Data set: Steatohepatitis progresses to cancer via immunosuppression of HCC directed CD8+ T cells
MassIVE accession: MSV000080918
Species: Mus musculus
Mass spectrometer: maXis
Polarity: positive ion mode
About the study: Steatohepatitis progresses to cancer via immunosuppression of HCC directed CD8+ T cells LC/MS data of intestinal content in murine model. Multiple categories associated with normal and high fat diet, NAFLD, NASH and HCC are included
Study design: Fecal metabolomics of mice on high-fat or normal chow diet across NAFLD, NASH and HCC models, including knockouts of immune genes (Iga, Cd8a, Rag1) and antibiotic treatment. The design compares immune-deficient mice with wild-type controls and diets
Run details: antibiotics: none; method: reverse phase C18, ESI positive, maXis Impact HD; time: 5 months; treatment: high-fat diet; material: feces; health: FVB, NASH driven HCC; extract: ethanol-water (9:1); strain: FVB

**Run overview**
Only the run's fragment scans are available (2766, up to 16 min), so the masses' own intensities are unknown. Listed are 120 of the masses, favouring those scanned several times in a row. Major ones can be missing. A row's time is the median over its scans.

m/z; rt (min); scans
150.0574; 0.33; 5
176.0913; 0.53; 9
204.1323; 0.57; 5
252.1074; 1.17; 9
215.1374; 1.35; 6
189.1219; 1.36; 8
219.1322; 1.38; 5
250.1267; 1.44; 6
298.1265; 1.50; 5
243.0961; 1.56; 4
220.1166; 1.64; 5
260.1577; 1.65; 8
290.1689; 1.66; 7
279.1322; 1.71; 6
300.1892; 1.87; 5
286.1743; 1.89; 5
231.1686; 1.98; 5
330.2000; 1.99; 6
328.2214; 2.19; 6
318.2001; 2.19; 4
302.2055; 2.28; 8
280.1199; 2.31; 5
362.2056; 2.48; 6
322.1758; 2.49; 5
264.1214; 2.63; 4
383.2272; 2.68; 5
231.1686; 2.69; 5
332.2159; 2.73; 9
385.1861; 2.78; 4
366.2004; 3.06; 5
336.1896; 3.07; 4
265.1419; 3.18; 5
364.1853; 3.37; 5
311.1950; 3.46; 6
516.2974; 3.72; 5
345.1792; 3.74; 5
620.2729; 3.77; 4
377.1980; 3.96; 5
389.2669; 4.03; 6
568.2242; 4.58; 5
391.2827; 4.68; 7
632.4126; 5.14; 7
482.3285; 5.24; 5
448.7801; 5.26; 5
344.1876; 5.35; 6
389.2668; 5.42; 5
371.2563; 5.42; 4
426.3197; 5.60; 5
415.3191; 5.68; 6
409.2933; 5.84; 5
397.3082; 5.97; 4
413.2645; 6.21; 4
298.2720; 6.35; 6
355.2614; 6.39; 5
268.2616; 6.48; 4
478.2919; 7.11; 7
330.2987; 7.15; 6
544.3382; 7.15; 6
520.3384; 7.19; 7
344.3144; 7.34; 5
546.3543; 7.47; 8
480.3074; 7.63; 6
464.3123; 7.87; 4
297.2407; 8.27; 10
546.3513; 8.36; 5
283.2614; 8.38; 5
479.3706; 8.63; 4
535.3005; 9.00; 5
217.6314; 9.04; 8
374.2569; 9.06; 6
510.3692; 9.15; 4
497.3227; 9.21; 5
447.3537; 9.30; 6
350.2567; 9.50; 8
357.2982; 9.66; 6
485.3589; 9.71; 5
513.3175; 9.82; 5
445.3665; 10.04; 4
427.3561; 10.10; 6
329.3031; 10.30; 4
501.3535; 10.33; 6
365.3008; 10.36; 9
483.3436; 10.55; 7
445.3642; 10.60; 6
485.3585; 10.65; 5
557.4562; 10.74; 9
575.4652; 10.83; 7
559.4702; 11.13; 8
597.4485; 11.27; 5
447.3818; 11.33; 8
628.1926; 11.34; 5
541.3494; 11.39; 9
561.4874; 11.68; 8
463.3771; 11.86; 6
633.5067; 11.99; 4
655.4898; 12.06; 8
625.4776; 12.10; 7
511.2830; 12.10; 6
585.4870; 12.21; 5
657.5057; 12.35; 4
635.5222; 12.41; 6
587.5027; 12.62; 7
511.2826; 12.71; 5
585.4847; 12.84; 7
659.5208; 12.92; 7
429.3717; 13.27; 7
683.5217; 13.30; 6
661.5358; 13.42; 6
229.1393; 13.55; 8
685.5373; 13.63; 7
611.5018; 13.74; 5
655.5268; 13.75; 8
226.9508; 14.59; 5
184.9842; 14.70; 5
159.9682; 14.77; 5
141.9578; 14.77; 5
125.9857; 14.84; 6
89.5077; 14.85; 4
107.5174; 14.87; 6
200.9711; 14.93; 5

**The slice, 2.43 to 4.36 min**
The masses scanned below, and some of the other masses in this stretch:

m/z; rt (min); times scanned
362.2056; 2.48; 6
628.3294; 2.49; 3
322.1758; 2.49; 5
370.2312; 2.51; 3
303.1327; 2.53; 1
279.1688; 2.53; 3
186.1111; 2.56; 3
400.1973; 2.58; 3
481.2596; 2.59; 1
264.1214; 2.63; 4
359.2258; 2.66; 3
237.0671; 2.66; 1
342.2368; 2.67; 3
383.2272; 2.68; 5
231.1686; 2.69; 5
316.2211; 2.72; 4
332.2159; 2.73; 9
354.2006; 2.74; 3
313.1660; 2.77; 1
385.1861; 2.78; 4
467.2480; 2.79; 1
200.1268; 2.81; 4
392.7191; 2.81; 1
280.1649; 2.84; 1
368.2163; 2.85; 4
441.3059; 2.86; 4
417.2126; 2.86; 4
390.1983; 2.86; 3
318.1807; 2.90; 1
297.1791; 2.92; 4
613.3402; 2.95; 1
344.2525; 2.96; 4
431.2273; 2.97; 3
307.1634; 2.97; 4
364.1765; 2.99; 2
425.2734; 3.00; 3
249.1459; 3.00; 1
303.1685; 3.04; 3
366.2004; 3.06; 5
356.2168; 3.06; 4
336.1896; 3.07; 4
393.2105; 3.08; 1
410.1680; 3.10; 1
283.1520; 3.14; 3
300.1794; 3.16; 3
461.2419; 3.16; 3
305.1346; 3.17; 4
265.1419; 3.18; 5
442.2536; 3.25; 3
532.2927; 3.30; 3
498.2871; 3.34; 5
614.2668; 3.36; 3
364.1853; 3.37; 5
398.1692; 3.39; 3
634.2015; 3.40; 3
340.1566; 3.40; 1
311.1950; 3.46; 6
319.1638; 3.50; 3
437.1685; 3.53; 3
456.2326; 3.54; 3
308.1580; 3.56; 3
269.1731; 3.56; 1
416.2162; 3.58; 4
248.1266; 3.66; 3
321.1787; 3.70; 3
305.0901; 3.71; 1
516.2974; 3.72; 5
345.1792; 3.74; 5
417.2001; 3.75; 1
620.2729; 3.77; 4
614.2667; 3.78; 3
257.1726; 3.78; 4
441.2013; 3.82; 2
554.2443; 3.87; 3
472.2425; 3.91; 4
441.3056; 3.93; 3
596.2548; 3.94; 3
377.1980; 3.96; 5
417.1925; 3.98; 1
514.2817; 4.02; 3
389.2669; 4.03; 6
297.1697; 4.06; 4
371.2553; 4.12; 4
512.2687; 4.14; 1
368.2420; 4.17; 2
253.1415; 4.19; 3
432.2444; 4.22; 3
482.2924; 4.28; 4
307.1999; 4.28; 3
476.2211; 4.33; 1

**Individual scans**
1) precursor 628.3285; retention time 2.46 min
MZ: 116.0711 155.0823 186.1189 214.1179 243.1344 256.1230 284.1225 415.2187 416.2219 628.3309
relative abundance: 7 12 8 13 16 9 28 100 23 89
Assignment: Ion C27H46N7O10+, likely [M+H]+ of C27H45N7O10; structure open. This scan alone may not settle the call.
Assigned peaks: 116.0711 C5H10NO2+; 214.1179 C9H16N3O3+; 256.1230 C6H18N5O6+; 628.3309 C27H46N7O10+ precursor

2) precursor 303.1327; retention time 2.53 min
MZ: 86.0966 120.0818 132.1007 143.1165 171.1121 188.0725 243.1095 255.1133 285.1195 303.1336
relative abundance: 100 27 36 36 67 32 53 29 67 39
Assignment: Ion formula probably C16H19N2O4+.
Assigned peaks: 86.0966 C5H12N+; 132.1007 C6H14NO2+; 171.1121 C8H15N2O2+; 243.1095 C14H15N2O2+; 255.1133 C15H15N2O2+; 285.1195 C16H17N2O3+; 303.1336 C16H19N2O4+ precursor

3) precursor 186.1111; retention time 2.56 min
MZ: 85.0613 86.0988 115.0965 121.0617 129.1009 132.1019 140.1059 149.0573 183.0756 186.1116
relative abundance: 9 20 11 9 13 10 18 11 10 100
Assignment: Ion formula probably C9H16NO3+.

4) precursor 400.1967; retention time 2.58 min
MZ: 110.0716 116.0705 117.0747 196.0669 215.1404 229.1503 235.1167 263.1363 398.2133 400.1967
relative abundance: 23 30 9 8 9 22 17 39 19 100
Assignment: Ion formula probably C20H26N5O4+.
Ranked candidates for C20H25N5O4 [M+H]+: NC(Cc1cnc[nH]1)C(=O)N1CCCC1C(=O)NC(Cc1ccccc1)C(=O)O (0.43); none of these (0.57)
Assigned peaks: 110.0716 C5H8N3+; 116.0705 C5H10NO2+; 235.1167 C11H15N4O2+; 400.1967 C20H26N5O4+ precursor

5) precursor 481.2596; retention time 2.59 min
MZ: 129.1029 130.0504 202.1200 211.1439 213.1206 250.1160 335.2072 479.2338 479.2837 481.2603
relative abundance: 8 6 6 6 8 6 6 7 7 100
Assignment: Ion formula probably C21H38N4NaO7+. This ion alone may not settle the call.
Assigned peaks: 129.1029 C6H13N2O+; 130.0504 C5H8NO3+; 481.2603 C21H38N4NaO7+ precursor

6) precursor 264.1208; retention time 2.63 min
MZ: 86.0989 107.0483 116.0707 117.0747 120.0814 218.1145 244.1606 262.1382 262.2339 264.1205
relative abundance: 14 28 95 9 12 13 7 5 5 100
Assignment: Ion formula probably C14H18NO4+. Class: Carboxylic acids and derivatives.
Ranked candidates for C14H17NO4 [M+H]+: 1-[2-(2-methoxyphenyl)acetyl]pyrrolidine-2-carboxylic acid, COc1ccccc1CC(=O)N1CCCC1C(=O)O (0.07); O=C(O)C1CCCN1C(=O)CCc1ccc(O)cc1 (in silico) (0.04); none of these (0.89)
Assigned peaks: 107.0483 C7H7O+; 116.0707 C5H10NO2+; 120.0814 C8H10N+; 218.1145 C13H16NO2+; 264.1205 C14H18NO4+ precursor

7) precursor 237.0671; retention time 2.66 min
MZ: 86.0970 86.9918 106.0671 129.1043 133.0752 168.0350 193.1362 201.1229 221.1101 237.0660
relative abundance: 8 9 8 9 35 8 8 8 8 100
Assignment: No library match. No formula scored well. Low-mass fragments fit 86.0970 C5H12N+. Commonly read as 86.0970 (leucine or isoleucine immonium), though other structures fit.

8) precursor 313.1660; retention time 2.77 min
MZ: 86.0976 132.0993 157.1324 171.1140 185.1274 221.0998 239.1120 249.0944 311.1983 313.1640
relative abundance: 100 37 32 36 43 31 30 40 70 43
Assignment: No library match. No formula scored well.

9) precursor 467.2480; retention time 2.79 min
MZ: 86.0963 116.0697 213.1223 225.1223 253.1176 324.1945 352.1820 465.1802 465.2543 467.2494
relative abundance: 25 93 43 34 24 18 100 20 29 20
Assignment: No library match. No formula scored well. Low-mass fragments fit 116.0697 C5H10NO2+, 86.0963 C5H12N+. Commonly read as 86.0963 (leucine or isoleucine immonium), though other structures fit.

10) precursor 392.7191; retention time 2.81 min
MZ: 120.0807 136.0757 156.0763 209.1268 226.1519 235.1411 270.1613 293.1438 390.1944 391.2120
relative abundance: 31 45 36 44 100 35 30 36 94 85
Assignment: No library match. No formula scored well. Low-mass fragments fit 120.0807 C8H10N+. Commonly read as 120.0807 (phenylalanine immonium), though other structures fit.

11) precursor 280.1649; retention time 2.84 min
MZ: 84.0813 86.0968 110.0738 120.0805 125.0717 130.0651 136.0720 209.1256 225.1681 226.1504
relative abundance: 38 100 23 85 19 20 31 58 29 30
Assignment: Ion C14H22N3O3+, likely [M+H]+ of C14H21N3O3; structure open.
Assigned peaks: 84.0813 C5H10N+; 86.0968 C5H12N+; 120.0805 C8H10N+; 125.0717 C6H9N2O+; 130.0651 C9H8N+; 136.0720 C3H10N3O3+; 209.1256 C11H17N2O2+

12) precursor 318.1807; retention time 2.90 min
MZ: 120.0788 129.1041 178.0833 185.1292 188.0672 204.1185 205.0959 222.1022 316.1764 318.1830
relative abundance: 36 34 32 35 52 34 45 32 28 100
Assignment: Ion formula probably C17H24N3O3+. This scan alone may not settle the call.

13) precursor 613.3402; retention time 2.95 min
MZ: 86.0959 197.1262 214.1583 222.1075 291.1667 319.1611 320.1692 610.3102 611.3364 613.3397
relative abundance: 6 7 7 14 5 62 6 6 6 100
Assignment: Ion formula probably C26H54NaO14+. This ion alone may not settle the call.

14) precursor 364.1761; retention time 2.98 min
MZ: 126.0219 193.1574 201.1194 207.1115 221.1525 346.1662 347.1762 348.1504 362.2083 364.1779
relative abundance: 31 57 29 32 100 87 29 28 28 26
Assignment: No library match. No formula scored well. Mass differences fit H2O to 346.1662.

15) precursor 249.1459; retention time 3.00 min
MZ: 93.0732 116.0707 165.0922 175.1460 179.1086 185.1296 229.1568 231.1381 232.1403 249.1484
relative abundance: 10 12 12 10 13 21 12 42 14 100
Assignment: Ion formula probably C15H21O3+. This scan alone may not settle the call.

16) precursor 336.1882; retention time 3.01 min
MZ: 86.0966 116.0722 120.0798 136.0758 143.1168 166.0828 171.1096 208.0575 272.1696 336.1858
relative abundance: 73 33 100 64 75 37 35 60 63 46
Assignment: Ion C17H26N3O4+, likely [M+H]+ of C17H25N3O4; structure open. This scan alone may not settle the call.
Assigned peaks: 86.0966 C5H12N+; 120.0798 C8H10N+; 136.0758 C8H10NO+; 143.1168 C7H15N2O+; 166.0828 C4H12N3O4+; 208.0575 C10H10NO4+

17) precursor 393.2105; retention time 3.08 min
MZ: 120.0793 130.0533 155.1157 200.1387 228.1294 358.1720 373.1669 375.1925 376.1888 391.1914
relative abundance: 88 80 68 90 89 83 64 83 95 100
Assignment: Ion formula probably C19H29N4O5+. This scan alone may not settle the call.
Assigned peaks: 120.0793 C8H10N+; 155.1157 C8H15N2O+; 200.1387 C9H18N3O2+; 358.1720 C19H24N3O4+

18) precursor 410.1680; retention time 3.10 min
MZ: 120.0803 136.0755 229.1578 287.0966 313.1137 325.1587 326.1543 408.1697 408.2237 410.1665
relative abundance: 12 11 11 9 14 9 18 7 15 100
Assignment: Ion C20H25N3NaO5+, likely [M+Na]+ of C20H25N3O5; structure open. This ion alone may not settle the call.
Assigned peaks: 120.0803 C8H10N+; 136.0755 C8H10NO+; 229.1578 C16H21O+; 287.0966 C13H16N2NaO4+; 410.1665 C20H25N3NaO5+ precursor

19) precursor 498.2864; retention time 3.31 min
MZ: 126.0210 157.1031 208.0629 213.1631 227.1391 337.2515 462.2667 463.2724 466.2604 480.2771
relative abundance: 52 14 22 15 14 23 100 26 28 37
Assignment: [M+H-H2O]+ of C26H45NO7S; probably Taurocholic acid, CC(CCC(=O)NCCS(=O)(=O)O)C1CCC2C3C(O)CC4CC(O)CCC4(C)C3CC(O)C12C or a near isomer. Class: Steroids and steroid derivatives.
Ranked candidates: Taurocholic acid, CC(CCC(=O)NCCS(=O)(=O)O)C1CCC2C3C(O)CC4CC(O)CCC4(C)C3CC(O)C12C as [M+H-H2O]+ (0.46); CC(CCC(=O)NCCS(=O)(=O)O)C1CCC2C3=CCC4CC(O)CCC4(C)C3CC(O)C21C as [M+H]+ (in silico) (0.03); none of these (0.51)
Assigned peaks: 126.0210 C2H8NO3S+; 157.1031 C9H17S+; 208.0629 C7H14NO4S+; 213.1631 C16H21+; 462.2667 C26H40NO4S+; 466.2604 C25H40NO5S+; 480.2771 C26H42NO5S+

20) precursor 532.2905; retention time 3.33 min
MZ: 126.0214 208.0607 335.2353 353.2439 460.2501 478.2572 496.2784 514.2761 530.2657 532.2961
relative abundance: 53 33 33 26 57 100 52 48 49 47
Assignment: Ion formula probably C26H46NO8S+. Class: Steroids and steroid derivatives.
Ranked candidates for C26H45NO8S [M+H]+: CCC12CCC(O)CC1C(O)C(O)C1C3CCC(C(C)CCC(=O)NCCS(=O)(=O)O)C3C(O)CC12 (0.21); CC(CCC(=O)NCCS(=O)(=O)O)C1CCC2(O)C3C(O)CC4CC(O)CC(O)C4(C)C3CCC12C (0.12); CC(CCC(=O)NCCS(=O)(=O)O)C1CCC2C3C(O)CC4C(O)C(O)CCC4(C)C3CC(O)C12C (0.06); CC(CC(O)C(=O)NCCS(=O)(=O)O)C1CC(O)C2C3C(O)CC4CC(O)CCC4(C)C3CCC12C (0.05); none of these (0.56)
Assigned peaks: 126.0214 C2H8NO3S+; 208.0607 C10H10NO4+; 353.2439 C24H33O2+; 460.2501 C26H38NO4S+; 514.2761 C26H44NO7S+; 532.2961 C26H46NO8S+ precursor

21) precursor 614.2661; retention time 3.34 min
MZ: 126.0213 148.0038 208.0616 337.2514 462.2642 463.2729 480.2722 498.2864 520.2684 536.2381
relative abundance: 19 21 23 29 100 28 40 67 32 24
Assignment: Ion formula probably C36H40NO8+. This ion alone may not settle the call.

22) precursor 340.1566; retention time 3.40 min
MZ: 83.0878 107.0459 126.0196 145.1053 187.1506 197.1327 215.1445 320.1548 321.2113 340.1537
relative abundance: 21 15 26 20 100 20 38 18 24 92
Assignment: Ion formula probably C17H26NO4S+.

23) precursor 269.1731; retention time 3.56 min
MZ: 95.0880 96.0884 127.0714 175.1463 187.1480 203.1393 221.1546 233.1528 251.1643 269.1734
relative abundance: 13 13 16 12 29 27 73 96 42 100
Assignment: Ion C15H25O4+, likely [M+H]+ of C15H24O4; structure open.
Assigned peaks: 175.1463 C13H19+; 187.1480 C14H19+; 221.1546 C14H21O2+; 233.1528 C15H21O2+; 251.1643 C15H23O3+; 269.1734 C15H25O4+ precursor

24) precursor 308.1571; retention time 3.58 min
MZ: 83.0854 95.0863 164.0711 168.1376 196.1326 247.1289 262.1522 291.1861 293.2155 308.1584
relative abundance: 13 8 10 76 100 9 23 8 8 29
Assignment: Ion formula probably C15H22N3O4+. This scan alone may not settle the call.
Ranked candidates for C15H21N3O4 [M+H]+: O=C(O)c1cn(CC2CCC3CNC(C(=O)O)CC3C2)cn1 (0.30); O=C(O)c1cncn1CC1CCC2CNC(C(=O)O)CC2C1 (0.07); none of these (0.63)
Assigned peaks: 83.0854 C6H11+; 95.0863 C7H11+; 164.0711 C9H10NO2+; 168.1376 C10H18NO+; 196.1326 C11H18NO2+; 262.1522 C14H20N3O2+; 308.1584 C15H22N3O4+ precursor

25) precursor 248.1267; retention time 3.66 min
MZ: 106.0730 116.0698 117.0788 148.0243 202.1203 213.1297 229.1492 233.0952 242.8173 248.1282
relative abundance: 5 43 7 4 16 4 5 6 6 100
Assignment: Ion formula probably C14H18NO3+. Class: Carboxylic acids and derivatives.
Assigned peaks: 116.0698 C5H10NO2+; 202.1203 C13H16NO+; 248.1282 C14H18NO3+ precursor

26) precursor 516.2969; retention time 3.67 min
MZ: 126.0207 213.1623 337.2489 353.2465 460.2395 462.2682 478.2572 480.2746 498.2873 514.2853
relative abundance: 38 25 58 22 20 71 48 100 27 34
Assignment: Ion C26H46NO7S+, likely [M+H]+ of C26H45NO7S; structure open. Class: Steroids and steroid derivatives.
Ranked candidates for C26H45NO7S [M+H]+: taurohyocholic acid, CC(CCC(=O)NCCS(=O)(=O)O)C1CCC2C3C(O)C(O)C4CC(O)CCC4(C)C3CCC12C (0.08); CC(CCC(=O)NCCS(=O)(=O)O)C1CCC2C3(O)CCC4CC(O)CCC4(C)C3CC(O)C12C (0.07); Taurocholic acid, CC(CCC(=O)NCCS(=O)(=O)O)C1CCC2C3C(O)CC4CC(O)CCC4(C)C3CC(O)C12C (0.05); none of these (0.80)
Assigned peaks: 126.0207 C2H8NO3S+; 213.1623 C16H21+; 337.2489 C24H33O+; 462.2682 C26H40NO4S+; 480.2746 C26H42NO5S+; 498.2873 C26H44NO6S+

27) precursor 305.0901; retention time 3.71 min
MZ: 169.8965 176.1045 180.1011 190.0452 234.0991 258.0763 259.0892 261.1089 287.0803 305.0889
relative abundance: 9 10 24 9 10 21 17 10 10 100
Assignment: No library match. Tentative formulas, best first: C11H18N2O6P+, score 0.11. Mass differences fit H2O to 287.0803.

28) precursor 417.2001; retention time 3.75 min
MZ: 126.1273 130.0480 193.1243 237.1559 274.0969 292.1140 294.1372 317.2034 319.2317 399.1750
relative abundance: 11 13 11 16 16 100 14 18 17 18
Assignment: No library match. No formula scored well. Low-mass fragments fit 126.1273 C8H16N+.

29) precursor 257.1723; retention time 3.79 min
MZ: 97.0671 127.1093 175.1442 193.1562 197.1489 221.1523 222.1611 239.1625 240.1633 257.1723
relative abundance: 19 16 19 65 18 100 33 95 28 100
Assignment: Ion formula probably C14H25O4+. This scan alone may not settle the call.
Assigned peaks: 193.1562 C13H21O+; 221.1523 C14H21O2+; 239.1625 C14H23O3+

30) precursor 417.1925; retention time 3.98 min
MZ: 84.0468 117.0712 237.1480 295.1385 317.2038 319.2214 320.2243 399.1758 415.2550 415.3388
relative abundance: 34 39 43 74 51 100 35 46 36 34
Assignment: Ion formula probably C20H33O7S+. This scan alone may not settle the call. Some main peaks are unassigned, so the spectrum may be mixed.

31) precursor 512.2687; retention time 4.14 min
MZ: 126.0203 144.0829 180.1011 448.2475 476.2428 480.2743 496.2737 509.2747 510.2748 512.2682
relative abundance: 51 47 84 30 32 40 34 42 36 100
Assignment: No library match. No formula scored well.

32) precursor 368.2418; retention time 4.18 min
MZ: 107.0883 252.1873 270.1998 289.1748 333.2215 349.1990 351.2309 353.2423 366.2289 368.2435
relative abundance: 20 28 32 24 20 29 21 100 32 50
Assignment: Ion formula probably C20H34NO5+.

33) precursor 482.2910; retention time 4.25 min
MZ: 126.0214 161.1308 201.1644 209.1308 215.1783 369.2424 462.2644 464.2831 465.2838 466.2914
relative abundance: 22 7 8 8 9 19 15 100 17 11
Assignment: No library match. Tentative formulas, best first: C26H44NO5S+, score 0.86. Assuming C26H44NO5S+: peaks explained: 464.2831 C26H42NO4S+, 215.1783 C16H23+, 209.1308 C16H17+, 161.1308 C12H17+, 126.0214 C2H8NO3S+.

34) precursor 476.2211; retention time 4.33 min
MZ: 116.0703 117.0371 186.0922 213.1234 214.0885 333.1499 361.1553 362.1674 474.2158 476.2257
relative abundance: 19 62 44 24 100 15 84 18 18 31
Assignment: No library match. No formula scored well. Low-mass fragments fit 116.0703 C5H10NO2+.

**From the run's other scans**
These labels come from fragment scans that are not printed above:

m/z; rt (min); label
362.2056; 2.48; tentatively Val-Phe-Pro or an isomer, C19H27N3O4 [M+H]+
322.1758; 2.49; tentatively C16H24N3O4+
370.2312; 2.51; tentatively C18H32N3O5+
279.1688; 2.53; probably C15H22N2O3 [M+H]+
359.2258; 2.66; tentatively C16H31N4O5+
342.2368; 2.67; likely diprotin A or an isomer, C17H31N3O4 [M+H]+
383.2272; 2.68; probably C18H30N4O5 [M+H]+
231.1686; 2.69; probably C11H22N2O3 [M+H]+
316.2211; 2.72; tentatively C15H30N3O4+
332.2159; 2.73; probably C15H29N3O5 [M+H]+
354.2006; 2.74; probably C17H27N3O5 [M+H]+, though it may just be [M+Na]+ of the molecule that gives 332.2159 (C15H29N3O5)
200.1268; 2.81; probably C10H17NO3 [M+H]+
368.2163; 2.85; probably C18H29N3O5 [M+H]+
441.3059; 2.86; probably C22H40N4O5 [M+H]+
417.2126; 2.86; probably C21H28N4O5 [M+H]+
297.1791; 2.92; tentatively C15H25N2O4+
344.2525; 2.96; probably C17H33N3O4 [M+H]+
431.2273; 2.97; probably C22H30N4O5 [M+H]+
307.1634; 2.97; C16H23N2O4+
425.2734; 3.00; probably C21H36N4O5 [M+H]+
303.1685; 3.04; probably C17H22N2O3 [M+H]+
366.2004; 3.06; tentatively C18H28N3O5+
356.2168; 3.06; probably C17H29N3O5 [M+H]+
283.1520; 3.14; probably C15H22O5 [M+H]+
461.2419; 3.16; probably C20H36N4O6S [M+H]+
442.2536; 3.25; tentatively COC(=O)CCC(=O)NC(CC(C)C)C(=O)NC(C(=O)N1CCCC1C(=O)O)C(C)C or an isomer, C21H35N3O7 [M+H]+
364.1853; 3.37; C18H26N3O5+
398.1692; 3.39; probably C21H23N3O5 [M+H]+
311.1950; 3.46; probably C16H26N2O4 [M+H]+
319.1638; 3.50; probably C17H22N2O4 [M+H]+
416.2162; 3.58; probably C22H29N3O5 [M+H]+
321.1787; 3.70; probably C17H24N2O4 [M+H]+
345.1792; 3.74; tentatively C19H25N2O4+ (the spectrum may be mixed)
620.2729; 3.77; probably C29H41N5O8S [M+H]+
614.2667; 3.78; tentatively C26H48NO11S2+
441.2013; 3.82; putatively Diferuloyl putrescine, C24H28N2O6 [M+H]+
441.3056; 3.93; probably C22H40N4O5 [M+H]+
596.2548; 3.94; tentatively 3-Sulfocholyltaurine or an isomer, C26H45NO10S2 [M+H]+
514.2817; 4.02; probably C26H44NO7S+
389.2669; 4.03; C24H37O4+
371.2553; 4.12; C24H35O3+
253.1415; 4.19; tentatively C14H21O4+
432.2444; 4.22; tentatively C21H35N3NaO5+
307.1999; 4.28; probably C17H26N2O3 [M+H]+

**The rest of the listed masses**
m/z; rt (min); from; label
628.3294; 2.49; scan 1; probably C27H45N7O10 [M+H]+
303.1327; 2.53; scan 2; tentatively C16H19N2O4+
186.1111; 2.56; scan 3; tentatively C9H16NO3+
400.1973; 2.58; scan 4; tentatively C20H26N5O4+
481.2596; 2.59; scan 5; tentatively C21H38N4NaO7+
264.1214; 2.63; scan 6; tentatively C14H18NO4+
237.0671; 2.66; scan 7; unknown
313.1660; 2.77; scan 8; unknown
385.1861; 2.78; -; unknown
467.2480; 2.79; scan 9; unknown
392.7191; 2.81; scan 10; unknown
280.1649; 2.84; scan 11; probably C14H21N3O3 [M+H]+
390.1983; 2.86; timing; probably [M+Na]+ of the molecule that gives 368.2163 (C18H29N3O5)
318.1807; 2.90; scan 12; tentatively C17H24N3O3+
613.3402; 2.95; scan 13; tentatively C26H54NaO14+
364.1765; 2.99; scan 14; unknown
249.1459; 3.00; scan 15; tentatively C15H21O3+
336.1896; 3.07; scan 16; probably C17H25N3O4 [M+H]+
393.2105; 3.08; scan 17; tentatively C19H29N4O5+
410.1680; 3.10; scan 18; probably C20H25N3O5 [M+Na]+
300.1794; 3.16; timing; probably [M+NH4]+ of the molecule that gives 283.1520 (C15H22O5)
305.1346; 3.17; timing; probably [M+Na]+ of the molecule that gives 283.1520 (C15H22O5)
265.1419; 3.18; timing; probably [M+H-H2O]+ of the molecule that gives 283.1520 (C15H22O5)
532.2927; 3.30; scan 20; tentatively C26H46NO8S+
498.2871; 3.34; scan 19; likely Taurocholic acid or an isomer, C26H45NO7S [M+H-H2O]+
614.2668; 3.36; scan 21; tentatively C36H40NO8+
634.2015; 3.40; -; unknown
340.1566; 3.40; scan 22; tentatively C17H26NO4S+
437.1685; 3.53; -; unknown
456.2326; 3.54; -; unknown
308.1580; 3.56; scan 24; tentatively C15H22N3O4+
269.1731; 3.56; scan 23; probably C15H24O4 [M+H]+
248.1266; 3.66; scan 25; tentatively C14H18NO3+
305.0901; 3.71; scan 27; unknown
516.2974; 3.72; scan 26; probably C26H45NO7S [M+H]+
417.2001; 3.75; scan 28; unknown
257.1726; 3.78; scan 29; tentatively C14H25O4+
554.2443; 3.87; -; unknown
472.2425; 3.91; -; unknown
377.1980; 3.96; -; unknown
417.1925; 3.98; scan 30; tentatively C20H33O7S+ (the spectrum may be mixed)
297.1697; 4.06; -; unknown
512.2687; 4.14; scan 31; unknown
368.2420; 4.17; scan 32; tentatively C20H34NO5+
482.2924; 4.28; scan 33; unknown
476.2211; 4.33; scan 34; unknown

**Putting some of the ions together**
- At 2.85 min, 2 masses probably come from one molecule, C18H29N3O5: 368.2163 [M+H]+ and 390.1983 [M+Na]+.
- At 3.14 min, 4 masses probably come from one molecule, C15H22O5: 283.1520 [M+H]+, 305.1346 [M+Na]+, 300.1794 [M+NH4]+ and 265.1419 [M+H-H2O]+.